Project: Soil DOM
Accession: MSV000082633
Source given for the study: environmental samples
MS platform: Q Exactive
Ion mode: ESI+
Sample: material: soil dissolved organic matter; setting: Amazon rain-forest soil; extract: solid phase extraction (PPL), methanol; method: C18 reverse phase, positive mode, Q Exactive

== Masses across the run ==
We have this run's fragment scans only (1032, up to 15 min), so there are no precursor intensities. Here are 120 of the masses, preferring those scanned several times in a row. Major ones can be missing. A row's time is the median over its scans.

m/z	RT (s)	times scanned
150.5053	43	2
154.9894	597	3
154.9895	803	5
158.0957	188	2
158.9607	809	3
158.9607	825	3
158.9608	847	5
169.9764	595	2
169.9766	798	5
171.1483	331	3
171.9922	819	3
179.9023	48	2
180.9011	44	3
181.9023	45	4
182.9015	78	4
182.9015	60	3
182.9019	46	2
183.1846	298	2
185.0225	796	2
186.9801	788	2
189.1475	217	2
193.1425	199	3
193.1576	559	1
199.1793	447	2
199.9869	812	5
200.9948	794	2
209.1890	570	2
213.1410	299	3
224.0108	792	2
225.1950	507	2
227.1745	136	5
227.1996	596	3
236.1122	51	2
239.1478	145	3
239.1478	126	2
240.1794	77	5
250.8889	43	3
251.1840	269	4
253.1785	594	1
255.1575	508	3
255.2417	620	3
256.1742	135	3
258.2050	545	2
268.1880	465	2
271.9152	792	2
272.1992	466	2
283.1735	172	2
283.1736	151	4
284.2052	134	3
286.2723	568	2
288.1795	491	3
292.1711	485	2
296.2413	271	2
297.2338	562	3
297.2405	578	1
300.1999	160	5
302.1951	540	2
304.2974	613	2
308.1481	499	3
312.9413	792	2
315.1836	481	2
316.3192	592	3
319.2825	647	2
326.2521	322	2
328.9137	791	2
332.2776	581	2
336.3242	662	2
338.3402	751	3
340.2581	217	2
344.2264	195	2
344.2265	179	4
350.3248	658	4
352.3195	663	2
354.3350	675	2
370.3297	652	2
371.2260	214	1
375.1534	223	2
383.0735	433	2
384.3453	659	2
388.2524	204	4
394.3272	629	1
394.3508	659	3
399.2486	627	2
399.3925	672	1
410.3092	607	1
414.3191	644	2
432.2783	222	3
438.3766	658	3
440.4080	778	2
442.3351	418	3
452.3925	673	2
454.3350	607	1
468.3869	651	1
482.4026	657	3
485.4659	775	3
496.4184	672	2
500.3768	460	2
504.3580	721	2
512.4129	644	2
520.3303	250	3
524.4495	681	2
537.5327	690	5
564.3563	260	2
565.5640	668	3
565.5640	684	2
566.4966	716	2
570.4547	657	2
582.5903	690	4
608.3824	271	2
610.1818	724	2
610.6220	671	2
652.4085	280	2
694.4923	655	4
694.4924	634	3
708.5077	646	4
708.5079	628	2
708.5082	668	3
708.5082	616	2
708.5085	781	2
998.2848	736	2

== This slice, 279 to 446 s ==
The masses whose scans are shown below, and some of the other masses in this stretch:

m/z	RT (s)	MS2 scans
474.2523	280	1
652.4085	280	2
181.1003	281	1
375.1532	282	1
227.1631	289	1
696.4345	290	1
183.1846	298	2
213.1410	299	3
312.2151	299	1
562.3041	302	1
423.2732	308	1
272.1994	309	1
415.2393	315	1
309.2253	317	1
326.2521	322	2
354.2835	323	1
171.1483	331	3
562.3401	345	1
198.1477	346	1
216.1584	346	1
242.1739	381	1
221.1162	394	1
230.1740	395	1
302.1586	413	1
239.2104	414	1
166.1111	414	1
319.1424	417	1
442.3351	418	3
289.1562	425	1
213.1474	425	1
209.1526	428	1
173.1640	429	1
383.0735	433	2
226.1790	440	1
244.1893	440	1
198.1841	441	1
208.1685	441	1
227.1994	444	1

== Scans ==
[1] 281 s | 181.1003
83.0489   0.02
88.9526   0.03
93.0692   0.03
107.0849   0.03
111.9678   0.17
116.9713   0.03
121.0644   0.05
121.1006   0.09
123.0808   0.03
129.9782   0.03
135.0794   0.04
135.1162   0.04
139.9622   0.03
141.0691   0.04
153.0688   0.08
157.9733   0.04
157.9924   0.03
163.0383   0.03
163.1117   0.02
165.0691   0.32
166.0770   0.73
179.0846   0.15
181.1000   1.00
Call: The ion is C14H13+. May be an in-source fragment.

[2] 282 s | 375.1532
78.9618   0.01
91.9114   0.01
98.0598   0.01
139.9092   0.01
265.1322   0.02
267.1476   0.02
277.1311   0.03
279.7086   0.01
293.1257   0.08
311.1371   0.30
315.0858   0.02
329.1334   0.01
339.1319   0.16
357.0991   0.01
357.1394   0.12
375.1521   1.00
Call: C19H23N2O6+; most likely C19H22N2O6 as [M+H]+. No structure assigned.

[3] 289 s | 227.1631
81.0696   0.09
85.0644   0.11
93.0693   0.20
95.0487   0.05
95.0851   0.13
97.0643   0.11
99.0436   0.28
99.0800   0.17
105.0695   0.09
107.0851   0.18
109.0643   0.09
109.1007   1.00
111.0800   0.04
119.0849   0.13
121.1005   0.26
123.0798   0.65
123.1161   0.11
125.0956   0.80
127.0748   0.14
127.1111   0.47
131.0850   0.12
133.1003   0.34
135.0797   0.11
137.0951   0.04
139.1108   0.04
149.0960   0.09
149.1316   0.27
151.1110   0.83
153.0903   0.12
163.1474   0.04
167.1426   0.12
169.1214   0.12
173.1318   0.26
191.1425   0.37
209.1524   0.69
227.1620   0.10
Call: C13H23O3+; most likely C13H22O3 as [M+H]+. No structure assigned.
Chance of each structure for C13H22O3 [M+H]+:
  6,6-dimethyl-2,5,10-undecanetrione, CC(=O)CCCC(C)(C)C(=O)CCC(C)=O (0.19)
  something else (0.81)

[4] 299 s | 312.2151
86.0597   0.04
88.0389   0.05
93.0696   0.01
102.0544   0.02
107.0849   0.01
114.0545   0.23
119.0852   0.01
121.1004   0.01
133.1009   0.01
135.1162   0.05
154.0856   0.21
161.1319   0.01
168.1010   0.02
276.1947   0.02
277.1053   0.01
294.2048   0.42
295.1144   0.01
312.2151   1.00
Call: The ion is C17H30NO4+.

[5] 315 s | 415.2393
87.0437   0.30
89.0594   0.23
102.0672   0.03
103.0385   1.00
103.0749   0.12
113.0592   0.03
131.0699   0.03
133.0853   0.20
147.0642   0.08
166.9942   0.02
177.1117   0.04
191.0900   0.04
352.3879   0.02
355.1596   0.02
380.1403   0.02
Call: Fragments with one fitting formula: 133.0853 C6H13O3+, 103.0749 C5H11O2+, 103.0385 C4H7O3+, 89.0594 C4H9O2+, 87.0437 C4H7O2+. Commonly read as 133.0853 (polyethylene glycol unit), 89.0594 (polyethylene glycol unit), though other structures fit.

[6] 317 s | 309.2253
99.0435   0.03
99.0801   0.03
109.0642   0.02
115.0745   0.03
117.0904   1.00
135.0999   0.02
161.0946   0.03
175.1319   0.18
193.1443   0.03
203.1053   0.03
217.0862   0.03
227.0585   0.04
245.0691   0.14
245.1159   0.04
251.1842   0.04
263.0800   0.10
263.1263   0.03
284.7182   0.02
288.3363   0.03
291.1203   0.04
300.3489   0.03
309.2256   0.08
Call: C15H33O6+; most likely C15H32O6 as [M+H]+. No structure assigned. Class: Organooxygen compounds.
Chance of each structure for C15H32O6 [M+H]+:
  PPG (5), CC(O)COC(C)COC(C)COC(C)COC(C)CO (0.19)
  OCCCOCCCOCCCOCCCOCCCO (0.10)
  CC(O)COCC(C)OC(C)COCC(C)OC(C)CO (0.08)
  CC(O)COC(C)COCC(C)OCC(C)OCC(C)O (0.05)
  CC(O)COCC(C)OCC(C)OCC(C)OCC(C)O (in silico) (0.03)
  something else (0.55)

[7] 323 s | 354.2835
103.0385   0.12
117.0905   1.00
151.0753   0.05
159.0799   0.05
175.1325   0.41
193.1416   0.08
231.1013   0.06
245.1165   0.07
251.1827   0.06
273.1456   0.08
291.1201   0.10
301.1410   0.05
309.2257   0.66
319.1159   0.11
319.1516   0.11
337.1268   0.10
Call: C17H40NO6+; most likely C17H36O6 as [M+NH4]+. No structure assigned.
Chance of each structure for C17H36O6 [M+NH4]+:
  CCOCC(C)OCC(C)OCC(C)OCC(C)OCC(C)O (0.10)
  CCOC(C)COC(C)COC(C)COC(C)COC(C)CO (0.06)
  something else (0.84)

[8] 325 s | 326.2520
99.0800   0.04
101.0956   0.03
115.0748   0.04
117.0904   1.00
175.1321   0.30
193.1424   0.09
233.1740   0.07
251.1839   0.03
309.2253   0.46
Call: Appears at about the same time as scan 6, and the two masses fit one molecule, C15H32O6, as [M+H]+ there and [M+NH4]+ here. Tentatively PPG (5), CC(O)COC(C)COC(C)COC(C)COC(C)CO or a related isomer (C15H32O6, [M+NH4]+). Class: Organooxygen compounds.
Chance of each structure for C15H32O6 [M+NH4]+:
  PPG (5), CC(O)COC(C)COC(C)COC(C)COC(C)CO (0.33)
  OCCCOCCCOCCCOCCCOCCCO (0.22)
  CC(O)COCC(C)OCC(C)OCC(C)OCC(C)O (in silico) (0.06)
  CC(O)COC(C)COCC(C)OCC(C)OCC(C)O (0.04)
  CC(O)COCC(C)OC(C)COCC(C)OC(C)CO (0.03)
  something else (0.32)

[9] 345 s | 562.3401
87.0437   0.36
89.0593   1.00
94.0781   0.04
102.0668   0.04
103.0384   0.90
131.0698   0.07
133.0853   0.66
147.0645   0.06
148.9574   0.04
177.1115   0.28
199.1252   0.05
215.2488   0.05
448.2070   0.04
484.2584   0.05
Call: C24H52NO13+; most likely C24H48O13 as [M+NH4]+. No structure assigned. Class: Carboxylic acids and derivatives.
Chance of each structure for C24H48O13 [M+NH4]+:
  CCOC(=O)COCCOCCOCCOCCOCCOCCOCCOCCOCCOCCO (in silico) (0.19)
  COC(=O)CCOCCOCCOCCOCCOCCOCCOCCOCCOCCOCCO (0.03)
  something else (0.78)

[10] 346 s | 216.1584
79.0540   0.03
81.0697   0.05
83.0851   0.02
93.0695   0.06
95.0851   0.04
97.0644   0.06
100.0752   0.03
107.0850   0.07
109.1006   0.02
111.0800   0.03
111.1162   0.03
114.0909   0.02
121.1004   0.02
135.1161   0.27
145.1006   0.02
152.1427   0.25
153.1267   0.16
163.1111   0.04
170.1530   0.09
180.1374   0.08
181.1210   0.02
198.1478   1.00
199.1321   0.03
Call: C11H22NO3+; most likely C11H21NO3 as [M+H]+. No structure assigned.
Chance of each structure for C11H21NO3 [M+H]+:
  11-amino-11-oxoundecanoic acid, NC(=O)CCCCCCCCCC(=O)O (in silico) (0.19)
  11-amino-2-oxoundecanoic acid, NCCCCCCCCCC(=O)C(=O)O (0.03)
  something else (0.78)

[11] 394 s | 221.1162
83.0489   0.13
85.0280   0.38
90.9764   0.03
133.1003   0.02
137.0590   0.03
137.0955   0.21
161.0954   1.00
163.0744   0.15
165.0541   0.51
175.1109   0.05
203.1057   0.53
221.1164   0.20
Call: The ion is C13H17O3+.

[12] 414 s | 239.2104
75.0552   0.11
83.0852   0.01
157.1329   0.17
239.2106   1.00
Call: C14H27N2O+; most likely C14H26N2O as [M+H]+. No structure assigned.

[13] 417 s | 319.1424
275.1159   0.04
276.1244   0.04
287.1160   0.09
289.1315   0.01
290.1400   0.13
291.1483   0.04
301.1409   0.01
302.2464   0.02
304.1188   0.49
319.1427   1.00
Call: The ion is C20H19N2O2+.

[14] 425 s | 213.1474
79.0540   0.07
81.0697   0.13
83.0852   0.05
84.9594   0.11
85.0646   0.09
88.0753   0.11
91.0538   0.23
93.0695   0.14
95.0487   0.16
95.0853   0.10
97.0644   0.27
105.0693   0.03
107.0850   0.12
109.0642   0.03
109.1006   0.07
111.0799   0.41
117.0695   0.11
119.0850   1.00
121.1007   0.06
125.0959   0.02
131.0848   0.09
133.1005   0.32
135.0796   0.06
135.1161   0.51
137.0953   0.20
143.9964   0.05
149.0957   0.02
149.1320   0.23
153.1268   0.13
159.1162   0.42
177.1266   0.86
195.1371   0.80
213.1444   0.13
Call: C12H21O3+; most likely C12H20O3 as [M+H]+. No structure assigned.

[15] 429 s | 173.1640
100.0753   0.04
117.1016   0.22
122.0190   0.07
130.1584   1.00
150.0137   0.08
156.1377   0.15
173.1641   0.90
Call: C9H21N2O+; most likely C9H20N2O as [M+H]+. No structure assigned. Class: Organic carbonic acids and derivatives.
Chance of each structure for C9H20N2O [M+H]+:
  1,1-dibutylurea, CCCCN(CCCC)C(N)=O (0.46)
  something else (0.54)

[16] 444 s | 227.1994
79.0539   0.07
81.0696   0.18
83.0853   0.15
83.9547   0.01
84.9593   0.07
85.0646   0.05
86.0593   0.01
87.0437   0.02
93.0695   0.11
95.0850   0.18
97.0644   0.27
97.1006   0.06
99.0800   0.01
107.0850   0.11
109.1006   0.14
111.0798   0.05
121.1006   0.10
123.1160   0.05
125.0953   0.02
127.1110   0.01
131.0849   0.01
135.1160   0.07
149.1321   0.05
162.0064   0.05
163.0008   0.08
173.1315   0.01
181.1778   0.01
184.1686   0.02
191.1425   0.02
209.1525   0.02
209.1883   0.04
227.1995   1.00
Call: The ion is C14H27O2+.

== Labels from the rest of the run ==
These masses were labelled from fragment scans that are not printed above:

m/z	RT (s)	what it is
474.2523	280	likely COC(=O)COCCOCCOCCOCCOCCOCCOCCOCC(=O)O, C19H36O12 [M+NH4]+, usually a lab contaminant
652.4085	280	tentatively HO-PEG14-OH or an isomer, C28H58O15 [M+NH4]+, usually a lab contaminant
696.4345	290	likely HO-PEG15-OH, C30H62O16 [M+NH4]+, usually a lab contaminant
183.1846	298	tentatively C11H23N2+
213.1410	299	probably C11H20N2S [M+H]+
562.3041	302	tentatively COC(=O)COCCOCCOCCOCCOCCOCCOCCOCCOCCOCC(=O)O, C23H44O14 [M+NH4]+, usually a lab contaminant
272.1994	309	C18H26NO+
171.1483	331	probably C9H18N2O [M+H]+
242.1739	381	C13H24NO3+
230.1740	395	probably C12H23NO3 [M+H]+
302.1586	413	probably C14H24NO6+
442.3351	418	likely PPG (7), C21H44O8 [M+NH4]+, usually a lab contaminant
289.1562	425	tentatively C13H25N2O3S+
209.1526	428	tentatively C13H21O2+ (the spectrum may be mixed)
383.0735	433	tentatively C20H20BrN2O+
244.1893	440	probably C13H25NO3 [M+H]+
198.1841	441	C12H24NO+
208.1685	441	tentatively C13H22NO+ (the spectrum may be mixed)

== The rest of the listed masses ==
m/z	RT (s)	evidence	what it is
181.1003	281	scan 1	C14H13+
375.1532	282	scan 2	probably C19H22N2O6 [M+H]+
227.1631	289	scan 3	probably C13H22O3 [M+H]+
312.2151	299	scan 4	C17H30NO4+
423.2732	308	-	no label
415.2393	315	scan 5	no label
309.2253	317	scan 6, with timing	probably [M+H]+ of the molecule that gives 326.2521 (tentatively PPG (5) or an isomer), usually a lab contaminant
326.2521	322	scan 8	tentatively PPG (5) or an isomer, C15H32O6 [M+NH4]+, usually a lab contaminant
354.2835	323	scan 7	probably C17H36O6 [M+NH4]+
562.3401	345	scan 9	probably C24H48O13 [M+NH4]+
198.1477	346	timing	probably [M+H-H2O]+ of the molecule that gives 216.1584 (C11H21NO3)
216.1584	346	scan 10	probably C11H21NO3 [M+H]+
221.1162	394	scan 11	C13H17O3+
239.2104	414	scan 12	probably C14H26N2O [M+H]+
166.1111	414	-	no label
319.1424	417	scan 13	C20H19N2O2+
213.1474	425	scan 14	probably C12H20O3 [M+H]+
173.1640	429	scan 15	probably C9H20N2O [M+H]+
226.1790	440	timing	probably [M+H-H2O]+ of the molecule that gives 244.1893 (C13H25NO3)
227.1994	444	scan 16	C14H27O2+

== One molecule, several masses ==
- At 322 s, 2 masses probably come from one molecule, tentatively PPG (5) or an isomer (C15H32O6), usually a lab contaminant: 326.2521 [M+NH4]+ and 309.2253 [M+H]+.
- At 346 s, 2 masses probably come from one molecule, C11H21NO3: 216.1584 [M+H]+ and 198.1477 [M+H-H2O]+.
- At 440 s, 2 masses probably come from one molecule, C13H25NO3: 244.1893 [M+H]+ and 226.1790 [M+H-H2O]+.